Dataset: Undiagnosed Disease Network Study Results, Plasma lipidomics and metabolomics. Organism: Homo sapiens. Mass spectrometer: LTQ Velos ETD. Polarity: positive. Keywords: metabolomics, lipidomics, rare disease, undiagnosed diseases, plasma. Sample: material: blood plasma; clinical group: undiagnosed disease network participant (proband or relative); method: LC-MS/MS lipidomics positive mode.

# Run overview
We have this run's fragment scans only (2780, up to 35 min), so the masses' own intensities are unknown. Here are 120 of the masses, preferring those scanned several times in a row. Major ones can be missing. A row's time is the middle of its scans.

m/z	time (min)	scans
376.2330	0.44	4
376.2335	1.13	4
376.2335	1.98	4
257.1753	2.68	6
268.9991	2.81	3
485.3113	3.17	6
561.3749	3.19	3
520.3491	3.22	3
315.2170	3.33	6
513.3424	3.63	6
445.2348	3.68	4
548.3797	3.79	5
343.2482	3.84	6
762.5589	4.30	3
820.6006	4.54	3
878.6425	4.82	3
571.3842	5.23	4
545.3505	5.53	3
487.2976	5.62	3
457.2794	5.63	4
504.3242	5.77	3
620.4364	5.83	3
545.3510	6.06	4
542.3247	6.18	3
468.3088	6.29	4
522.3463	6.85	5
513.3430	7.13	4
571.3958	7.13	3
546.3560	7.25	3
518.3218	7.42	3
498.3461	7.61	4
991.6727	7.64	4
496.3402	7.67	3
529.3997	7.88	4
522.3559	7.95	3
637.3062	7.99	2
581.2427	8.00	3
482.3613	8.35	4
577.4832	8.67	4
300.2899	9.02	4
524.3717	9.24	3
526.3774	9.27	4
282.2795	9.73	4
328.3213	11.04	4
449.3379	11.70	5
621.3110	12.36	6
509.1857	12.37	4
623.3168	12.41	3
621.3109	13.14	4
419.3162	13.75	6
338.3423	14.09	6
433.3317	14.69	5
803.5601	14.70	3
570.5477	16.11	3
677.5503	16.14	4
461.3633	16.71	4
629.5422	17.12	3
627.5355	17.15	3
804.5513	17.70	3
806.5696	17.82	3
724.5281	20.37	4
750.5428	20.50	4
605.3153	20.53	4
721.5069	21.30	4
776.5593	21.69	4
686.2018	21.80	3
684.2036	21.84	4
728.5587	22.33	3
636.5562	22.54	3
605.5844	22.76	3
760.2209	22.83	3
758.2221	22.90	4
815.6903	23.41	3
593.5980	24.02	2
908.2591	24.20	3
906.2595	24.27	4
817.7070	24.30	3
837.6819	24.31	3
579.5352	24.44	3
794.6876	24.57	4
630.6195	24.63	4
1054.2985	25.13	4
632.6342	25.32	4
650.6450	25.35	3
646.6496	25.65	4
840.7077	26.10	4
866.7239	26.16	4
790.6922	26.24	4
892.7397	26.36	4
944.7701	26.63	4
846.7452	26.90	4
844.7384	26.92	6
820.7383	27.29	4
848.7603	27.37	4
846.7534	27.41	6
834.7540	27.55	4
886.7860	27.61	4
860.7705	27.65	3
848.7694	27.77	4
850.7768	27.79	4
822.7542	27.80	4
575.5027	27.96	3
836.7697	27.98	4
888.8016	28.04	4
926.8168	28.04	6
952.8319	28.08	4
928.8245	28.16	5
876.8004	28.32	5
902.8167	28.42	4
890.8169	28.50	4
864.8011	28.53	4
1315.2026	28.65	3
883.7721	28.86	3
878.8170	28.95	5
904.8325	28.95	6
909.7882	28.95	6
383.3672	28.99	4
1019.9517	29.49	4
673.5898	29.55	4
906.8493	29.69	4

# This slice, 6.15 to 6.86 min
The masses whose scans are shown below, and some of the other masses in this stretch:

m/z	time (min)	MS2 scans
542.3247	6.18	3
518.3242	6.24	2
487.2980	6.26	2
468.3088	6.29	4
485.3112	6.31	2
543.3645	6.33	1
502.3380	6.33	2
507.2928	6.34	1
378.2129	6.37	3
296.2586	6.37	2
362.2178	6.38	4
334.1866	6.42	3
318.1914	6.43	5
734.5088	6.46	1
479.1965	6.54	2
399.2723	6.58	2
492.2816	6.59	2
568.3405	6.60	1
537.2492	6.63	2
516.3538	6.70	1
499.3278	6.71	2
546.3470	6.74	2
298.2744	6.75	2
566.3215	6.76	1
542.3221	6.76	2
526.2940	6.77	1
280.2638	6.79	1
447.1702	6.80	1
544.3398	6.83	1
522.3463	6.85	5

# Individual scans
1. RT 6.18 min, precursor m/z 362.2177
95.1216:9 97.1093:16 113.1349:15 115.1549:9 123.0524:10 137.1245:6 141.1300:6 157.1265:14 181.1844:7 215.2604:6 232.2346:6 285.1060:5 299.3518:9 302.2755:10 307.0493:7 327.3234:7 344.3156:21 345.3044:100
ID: Composition C17H32NO7+; not identified further. A better scan would help confirm this.

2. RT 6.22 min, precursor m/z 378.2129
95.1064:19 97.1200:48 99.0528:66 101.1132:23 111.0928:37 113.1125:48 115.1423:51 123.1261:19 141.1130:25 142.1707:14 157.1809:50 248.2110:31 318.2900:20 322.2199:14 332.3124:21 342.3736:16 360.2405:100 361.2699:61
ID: Small ions: 141.1130 C6H13N4+.

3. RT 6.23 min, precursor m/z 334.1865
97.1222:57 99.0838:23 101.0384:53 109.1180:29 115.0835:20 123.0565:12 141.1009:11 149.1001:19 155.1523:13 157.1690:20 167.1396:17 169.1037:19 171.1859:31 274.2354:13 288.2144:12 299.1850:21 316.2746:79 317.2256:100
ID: Best ion formula, uncertain: C15H28NO7+. A better scan would help confirm this.

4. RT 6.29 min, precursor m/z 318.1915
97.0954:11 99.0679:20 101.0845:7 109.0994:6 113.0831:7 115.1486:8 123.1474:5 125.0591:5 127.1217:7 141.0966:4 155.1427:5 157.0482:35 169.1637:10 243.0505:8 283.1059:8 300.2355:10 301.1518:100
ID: Best ion formula, uncertain: C15H28NO6+. A better scan would help confirm this.

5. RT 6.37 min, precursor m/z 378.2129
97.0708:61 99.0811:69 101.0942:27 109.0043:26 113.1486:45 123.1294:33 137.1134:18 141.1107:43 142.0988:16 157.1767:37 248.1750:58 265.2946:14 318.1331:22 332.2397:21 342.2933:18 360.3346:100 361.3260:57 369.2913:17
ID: Small ions: 99.0811 C6H11O+.

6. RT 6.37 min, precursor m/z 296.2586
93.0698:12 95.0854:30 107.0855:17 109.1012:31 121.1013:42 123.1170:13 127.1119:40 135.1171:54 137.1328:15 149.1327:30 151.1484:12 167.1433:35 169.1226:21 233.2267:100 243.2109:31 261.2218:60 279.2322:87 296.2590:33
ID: Composition C18H34NO2+; not identified further. (p = 1.00).
Fragment ions:
296.2590 C18H34NO2+ (precursor)
279.2322 C18H31O2+ (loss of NH3)
261.2218 C18H29O+ (loss of H2O + NH3)
243.2109 C18H27+ (loss of 2 H2O + NH3)
233.2267 C17H29+ (loss of CH5NO2)
169.1226 C10H17O2+ (loss of C8H17N)
167.1433 C11H19O+ (loss of C7H15NO)
151.1484 C11H19+ (loss of C7H15NO2)
149.1327 C11H17+ (loss of C7H17NO2)
137.1328 C10H17+ (loss of C8H17NO2)
135.1171 C10H15+ (loss of C8H19NO2)
127.1119 C8H15O+ (loss of C10H19NO)
123.1170 C9H15+ (loss of C9H19NO2)
121.1013 C9H13+ (loss of C9H21NO2)
109.1012 C8H13+ (loss of C10H21NO2)
107.0855 C8H11+ (loss of C10H23NO2)
95.0854 C7H11+
93.0698 C7H9+

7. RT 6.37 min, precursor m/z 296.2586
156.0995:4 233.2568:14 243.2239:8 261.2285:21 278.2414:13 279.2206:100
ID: Composition C18H34NO2+; not identified further. A better scan would help confirm this.

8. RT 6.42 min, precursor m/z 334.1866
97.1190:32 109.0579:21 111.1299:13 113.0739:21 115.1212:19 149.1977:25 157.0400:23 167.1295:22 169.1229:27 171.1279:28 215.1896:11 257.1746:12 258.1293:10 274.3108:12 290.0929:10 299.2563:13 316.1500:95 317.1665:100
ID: Composition C15H28NO7+; not identified further. A better scan would help confirm this.

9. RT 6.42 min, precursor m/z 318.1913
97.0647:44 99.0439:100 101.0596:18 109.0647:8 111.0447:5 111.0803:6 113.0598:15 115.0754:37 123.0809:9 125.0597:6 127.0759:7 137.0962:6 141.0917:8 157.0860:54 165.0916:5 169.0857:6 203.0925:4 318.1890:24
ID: Composition C15H28NO6+; not identified further. (p = 0.99).
Fragment ions:
318.1890 C15H28NO6+ (precursor)
203.0925 C9H15O5+ (loss of C6H13NO)
169.0857 C9H13O3+ (loss of C6H15NO3)
165.0916 C10H13O2+
157.0860 C8H13O3+ (loss of C7H15NO3)
141.0917 C8H13O2+ (loss of C7H15NO4)
137.0962 C9H13O+ (loss of C6H15NO5)
127.0759 C7H11O2+ (loss of C8H17NO4)
125.0597 C7H9O2+ (loss of C8H19NO4)
123.0809 C8H11O+ (loss of C7H17NO5)
115.0754 C6H11O2+
113.0598 C6H9O2+
111.0803 C7H11O+
111.0447 C6H7O2+
109.0647 C7H9O+
101.0596 C5H9O2+
99.0439 C5H7O2+
97.0647 C6H9O+

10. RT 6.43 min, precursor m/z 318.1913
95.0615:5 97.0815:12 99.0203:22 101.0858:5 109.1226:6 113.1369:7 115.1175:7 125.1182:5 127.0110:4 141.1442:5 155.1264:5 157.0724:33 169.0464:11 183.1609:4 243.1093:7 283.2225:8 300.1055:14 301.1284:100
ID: Composition C15H28NO6+; not identified further. A better scan would help confirm this. Some main peaks are unassigned, so the spectrum may be mixed.

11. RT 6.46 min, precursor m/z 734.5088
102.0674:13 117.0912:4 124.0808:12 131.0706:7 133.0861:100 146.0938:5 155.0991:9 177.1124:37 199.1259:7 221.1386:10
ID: Small ions: 133.0861 C6H13O3+, 131.0706 C6H11O3+.

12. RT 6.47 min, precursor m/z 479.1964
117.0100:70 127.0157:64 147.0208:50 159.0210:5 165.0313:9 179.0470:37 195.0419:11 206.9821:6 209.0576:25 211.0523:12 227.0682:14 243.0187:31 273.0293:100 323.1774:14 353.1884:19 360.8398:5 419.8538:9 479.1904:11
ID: Ion C21H37O8P2+, likely [M+H]+ of C21H36O8P2; structure open. (p = 0.81).
Chance of each structure for C21H36O8P2 [M+H]+:
0.13 COP(=O)(OC)OCC1(CO)COP(Oc2ccc(C(C)(C)C)cc2C(C)(C)C)OC1 (in silico)
0.87 none of these
Fragment ions:
353.1884 C19H30O4P+ (loss of C2H7O4P)
323.1774 C18H28O3P+ (loss of C3H9O5P)
273.0293 C7H15O7P2+
243.0187 C6H13O6P2+
211.0523 C10H12O3P+
209.0576 C7H14O5P+
206.9821 C2H9O7P2+
195.0419 C6H12O5P+
179.0470 C6H12O4P+
165.0313 C5H10O4P+
159.0210 C6H8O3P+
147.0208 C5H8O3P+
127.0157 C2H8O4P+

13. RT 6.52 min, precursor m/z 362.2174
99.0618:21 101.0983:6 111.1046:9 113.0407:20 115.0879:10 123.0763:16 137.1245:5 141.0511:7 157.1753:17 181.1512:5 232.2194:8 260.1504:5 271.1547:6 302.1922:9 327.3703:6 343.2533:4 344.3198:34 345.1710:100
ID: Composition C17H32NO7+; not identified further. A better scan would help confirm this.

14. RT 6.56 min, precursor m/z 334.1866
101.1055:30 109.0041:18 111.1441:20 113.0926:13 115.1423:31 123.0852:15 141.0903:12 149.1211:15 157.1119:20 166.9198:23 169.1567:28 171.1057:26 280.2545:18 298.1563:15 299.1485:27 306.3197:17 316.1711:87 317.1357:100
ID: Best ion formula, uncertain: C15H28NO7+. A better scan would help confirm this.

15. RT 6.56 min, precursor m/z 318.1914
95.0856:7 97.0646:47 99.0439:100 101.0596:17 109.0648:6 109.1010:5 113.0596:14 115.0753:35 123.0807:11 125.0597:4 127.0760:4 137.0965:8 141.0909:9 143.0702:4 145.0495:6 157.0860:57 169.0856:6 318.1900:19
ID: Composition C15H28NO6+; not identified further. (p = 0.99).
Fragment ions:
318.1900 C15H28NO6+ (precursor)
169.0856 C9H13O3+ (loss of C6H15NO3)
157.0860 C8H13O3+ (loss of C7H15NO3)
145.0495 C6H9O4+ (loss of C9H19NO2)
143.0702 C7H11O3+ (loss of C8H17NO3)
141.0909 C8H13O2+ (loss of C7H15NO4)
137.0965 C9H13O+ (loss of C6H15NO5)
127.0760 C7H11O2+ (loss of C8H17NO4)
125.0597 C7H9O2+ (loss of C8H19NO4)
123.0807 C8H11O+ (loss of C7H17NO5)
115.0753 C6H11O2+
113.0596 C6H9O2+
109.1010 C8H13+
109.0648 C7H9O+
101.0596 C5H9O2+
99.0439 C5H7O2+
97.0646 C6H9O+
95.0856 C7H11+

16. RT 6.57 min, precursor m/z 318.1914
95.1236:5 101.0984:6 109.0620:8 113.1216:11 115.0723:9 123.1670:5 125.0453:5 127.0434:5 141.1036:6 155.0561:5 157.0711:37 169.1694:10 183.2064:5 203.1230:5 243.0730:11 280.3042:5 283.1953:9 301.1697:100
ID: Composition C15H28NO6+; not identified further. A better scan would help confirm this. Some main peaks are unassigned, so the spectrum may be mixed.

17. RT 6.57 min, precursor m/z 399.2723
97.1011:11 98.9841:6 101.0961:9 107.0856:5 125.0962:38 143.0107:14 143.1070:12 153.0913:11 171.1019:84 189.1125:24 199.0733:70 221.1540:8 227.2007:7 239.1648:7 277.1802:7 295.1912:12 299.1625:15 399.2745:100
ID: Small ions: 171.1019 C9H15O3+, 143.1070 C8H15O2+, 125.0962 C8H13O+, 107.0856 C8H11+, 97.1011 C7H13+. Ranked ion formulas (unconfirmed): C20H40NaO6+, score 0.12.

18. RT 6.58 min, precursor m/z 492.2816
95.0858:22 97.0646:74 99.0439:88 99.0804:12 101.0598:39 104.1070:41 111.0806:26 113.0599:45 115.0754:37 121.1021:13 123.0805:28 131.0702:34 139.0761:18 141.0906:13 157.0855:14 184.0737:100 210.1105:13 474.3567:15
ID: Small ions: 139.0761 C8H11O2+, 123.0805 C8H11O+, 121.1021 C9H13+, 113.0599 C6H9O2+, 111.0806 C7H11O+, 104.1070 C5H14NO+, 95.0858 C7H11+.

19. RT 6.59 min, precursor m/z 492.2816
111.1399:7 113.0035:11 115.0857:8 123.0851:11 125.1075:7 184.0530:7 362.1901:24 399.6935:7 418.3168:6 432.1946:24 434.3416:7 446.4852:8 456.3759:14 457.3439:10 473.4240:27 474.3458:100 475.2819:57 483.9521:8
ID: Best ion formula, uncertain: C23H42NO10+. A better scan would help confirm this.

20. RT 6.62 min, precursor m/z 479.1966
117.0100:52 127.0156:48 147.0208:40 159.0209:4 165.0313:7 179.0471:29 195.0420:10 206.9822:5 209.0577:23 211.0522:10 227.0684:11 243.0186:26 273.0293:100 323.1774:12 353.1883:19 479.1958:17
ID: Ion C21H37O8P2+, likely [M+H]+ of C21H36O8P2; structure open. (p = 0.81).
Chance of each structure for C21H36O8P2 [M+H]+:
0.13 COP(=O)(OC)OCC1(CO)COP(Oc2ccc(C(C)(C)C)cc2C(C)(C)C)OC1 (in silico)
0.87 none of these
Fragment ions:
479.1958 C21H37O8P2+ (precursor)
353.1883 C19H30O4P+ (loss of C2H7O4P)
323.1774 C18H28O3P+ (loss of C3H9O5P)
273.0293 C7H15O7P2+
243.0186 C6H13O6P2+
211.0522 C10H12O3P+
209.0577 C7H14O5P+
206.9822 C2H9O7P2+
195.0420 C6H12O5P+
179.0471 C6H12O4P+
165.0313 C5H10O4P+
159.0209 C6H8O3P+
147.0208 C5H8O3P+
127.0156 C2H8O4P+

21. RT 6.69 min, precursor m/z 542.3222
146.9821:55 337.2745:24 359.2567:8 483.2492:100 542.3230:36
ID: Ion C26H50NNaO7P+, likely [M+Na]+ of C26H50NO7P; structure open. (p = 0.96). Likely class: Glycerophospholipids.
Fragment ions:
542.3230 C26H50NNaO7P+ (precursor)
483.2492 C23H41NaO7P+ (loss of C3H9N)
337.2745 C21H37O3+
146.9821 C2H5NaO4P+

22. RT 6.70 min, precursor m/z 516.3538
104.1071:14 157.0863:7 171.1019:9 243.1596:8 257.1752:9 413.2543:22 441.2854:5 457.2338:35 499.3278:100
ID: Best ion formula, uncertain: C27H50NO8+. The call may need more than this one scan. (p = 0.65).
Chance of each structure for C27H46O8 [M+NH4]+:
0.12 COC(=O)COCCOCCOCCOCCOCCOc1ccc(C(C)(C)CC(C)(C)C)cc1 (in silico)
0.88 none of these
Fragment ions:
499.3278 C27H47O8+ (loss of NH3)
441.2854 C24H41O7+ (loss of C3H9NO)
413.2543 C22H37O7+ (loss of C5H13NO)
257.1752 C14H25O4+
243.1596 C13H23O4+
171.1019 C9H15O3+
157.0863 C8H13O3+

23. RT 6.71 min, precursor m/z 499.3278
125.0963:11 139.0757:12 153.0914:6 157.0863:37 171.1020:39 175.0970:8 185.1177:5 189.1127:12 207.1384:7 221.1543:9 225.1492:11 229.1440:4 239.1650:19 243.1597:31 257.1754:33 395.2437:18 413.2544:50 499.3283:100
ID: Ranked ion formulas (unconfirmed): C27H47O8+, score 0.81; C28H43N4O4+, score 0.14. Under C27H47O8+: peaks explained: 413.2544 C22H37O7+, 395.2437 C22H35O6+, 257.1754 C14H25O4+, 243.1597 C13H23O4+, 239.1650 C14H23O3+, 229.1440 C12H21O4+, 225.1492 C13H21O3+, 221.1543 C14H21O2+, 207.1384 C13H19O2+, 189.1127 C9H17O4+, 185.1177 C10H17O3+, 175.0970 C8H15O4+, 171.1020 C9H15O3+, 157.0863 C8H13O3+, 153.0914 C9H13O2+, 139.0757 C8H11O2+, 125.0963 C8H13O+.

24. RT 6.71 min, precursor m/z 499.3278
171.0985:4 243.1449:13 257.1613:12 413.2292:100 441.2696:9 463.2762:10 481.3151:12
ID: Ranked ion formulas (unconfirmed): C28H43N4O4+, score 0.27.

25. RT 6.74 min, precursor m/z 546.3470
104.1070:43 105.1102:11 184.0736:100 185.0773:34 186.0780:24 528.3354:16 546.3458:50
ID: Best ion formula, uncertain: C28H51NO7P+. The selected precursor is its M+2 isotope peak. (p = 0.60)

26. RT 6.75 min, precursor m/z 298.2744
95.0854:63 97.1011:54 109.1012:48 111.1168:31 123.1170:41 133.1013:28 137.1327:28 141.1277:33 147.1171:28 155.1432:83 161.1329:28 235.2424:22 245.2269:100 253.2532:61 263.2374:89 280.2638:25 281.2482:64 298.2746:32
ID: Composition C18H36NO2+; not identified further. (p = 1.00). Likely class: Fatty Acyls.
Chance of each structure for C18H35NO2 [M+H]+:
0.13 CCCCCCCCCC(=O)CCCCCCCC(N)=O (in silico)
0.03 10-oxooctadecanamide, CCCCCCCCC(=O)CCCCCCCCC(N)=O
0.84 none of these
Fragment ions:
298.2746 C18H36NO2+ (precursor)
281.2482 C18H33O2+ (loss of NH3)
280.2638 C18H34NO+ (loss of H2O)
263.2374 C18H31O+ (loss of H2O + NH3)
253.2532 C17H33O+ (loss of CH3NO)
245.2269 C18H29+ (loss of 2 H2O + NH3)
235.2424 C17H31+ (loss of CH5NO2)
161.1329 C12H17+
155.1432 C10H19O+ (loss of C8H17NO)
147.1171 C11H15+
141.1277 C9H17O+ (loss of C9H19NO)
137.1327 C10H17+ (loss of C8H19NO2)
133.1013 C10H13+
123.1170 C9H15+ (loss of C9H21NO2)
111.1168 C8H15+ (loss of C10H21NO2)
109.1012 C8H13+ (loss of C10H23NO2)
97.1011 C7H13+
95.0854 C7H11+

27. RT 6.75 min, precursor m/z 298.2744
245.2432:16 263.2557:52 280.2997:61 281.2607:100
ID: Composition C18H36NO2+; not identified further. A better scan would help confirm this. Some main peaks are unassigned, so the spectrum may be mixed.

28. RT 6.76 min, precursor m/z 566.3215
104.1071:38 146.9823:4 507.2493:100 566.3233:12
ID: Probably LPC 20:4, C28H50NO7P, as [M+Na]+. (p = 0.89).
Fragment ions:
566.3233 C28H50NNaO7P+ (precursor)
507.2493 C25H41NaO7P+ (loss of C3H9N)
146.9823 C2H5NaO4P+
104.1071 C5H14NO+

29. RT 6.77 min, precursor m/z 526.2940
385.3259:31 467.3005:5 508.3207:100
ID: Best ion formula, uncertain: C30H36N7O2+. A better scan would help confirm this.

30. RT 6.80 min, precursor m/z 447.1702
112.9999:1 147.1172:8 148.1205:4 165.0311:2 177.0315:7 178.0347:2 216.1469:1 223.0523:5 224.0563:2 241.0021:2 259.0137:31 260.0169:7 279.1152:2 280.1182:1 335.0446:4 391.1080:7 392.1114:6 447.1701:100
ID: Neutral losses: C4H8 to 391.1080. Small ions: 147.1172 C11H15+.

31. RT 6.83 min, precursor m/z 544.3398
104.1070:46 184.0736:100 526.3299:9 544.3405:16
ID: Elutes with scan 28, and the two masses fit one molecule, C28H50NO7P, as [M+Na]+ there and [M+H]+ here. LPC 20:4, C28H50NO7P, [M+H]+; lysophosphatidylcholine by its class-specific fragments.
Fragment ions:
544.3405 C28H51NO7P+ (precursor)
526.3299 C28H49NO6P+ (loss of H2O)
184.0736 C5H15NO4P+
104.1070 C5H14NO+

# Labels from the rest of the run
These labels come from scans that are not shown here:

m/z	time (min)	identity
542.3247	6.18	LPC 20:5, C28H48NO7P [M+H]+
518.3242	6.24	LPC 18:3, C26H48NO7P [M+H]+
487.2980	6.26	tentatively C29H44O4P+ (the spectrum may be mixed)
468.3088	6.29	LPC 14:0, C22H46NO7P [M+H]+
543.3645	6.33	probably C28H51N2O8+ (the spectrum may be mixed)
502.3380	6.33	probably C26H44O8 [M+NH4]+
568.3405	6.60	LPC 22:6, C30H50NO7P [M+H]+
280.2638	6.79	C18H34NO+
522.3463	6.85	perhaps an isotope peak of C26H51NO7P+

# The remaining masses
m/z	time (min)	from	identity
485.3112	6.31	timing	probably [M+H]+ of the molecule that gives 502.3380 (C26H44O8)
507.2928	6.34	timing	probably [M+Na]+ of the molecule that gives 502.3380 (C26H44O8)
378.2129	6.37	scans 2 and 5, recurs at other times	no label (perhaps background, or a peak's tail)
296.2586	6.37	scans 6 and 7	C18H34NO2+
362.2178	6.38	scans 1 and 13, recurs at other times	probably C17H32NO7+ (perhaps background, or a peak's tail)
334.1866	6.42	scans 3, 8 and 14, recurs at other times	tentatively C15H28NO7+ (perhaps background, or a peak's tail)
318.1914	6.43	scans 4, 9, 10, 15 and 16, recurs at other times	tentatively C15H28NO6+ (perhaps background, or a peak's tail)
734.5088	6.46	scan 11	no label
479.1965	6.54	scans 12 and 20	probably C21H36O8P2 [M+H]+
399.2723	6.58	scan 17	no label
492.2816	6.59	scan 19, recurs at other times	tentatively C23H42NO10+ (perhaps background, or a peak's tail)
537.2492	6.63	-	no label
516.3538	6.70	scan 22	tentatively C27H50NO8+
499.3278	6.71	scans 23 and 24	no label
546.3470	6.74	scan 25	perhaps an isotope peak of C28H51NO7P+
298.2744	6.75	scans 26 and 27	C18H36NO2+
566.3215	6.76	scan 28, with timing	probably [M+Na]+ of the molecule that gives 544.3398 (LPC 20:4)
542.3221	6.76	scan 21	probably C26H50NO7P [M+Na]+
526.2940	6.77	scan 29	tentatively C30H36N7O2+
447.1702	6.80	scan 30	no label
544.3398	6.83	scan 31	LPC 20:4, C28H50NO7P [M+H]+

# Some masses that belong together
- At 6.33 min, 3 masses probably come from one molecule, C26H44O8: 502.3380 [M+NH4]+, 485.3112 [M+H]+ and 507.2928 [M+Na]+.
- At 6.83 min, 2 masses probably come from one molecule, LPC 20:4 (C28H50NO7P): 544.3398 [M+H]+ and 566.3215 [M+Na]+.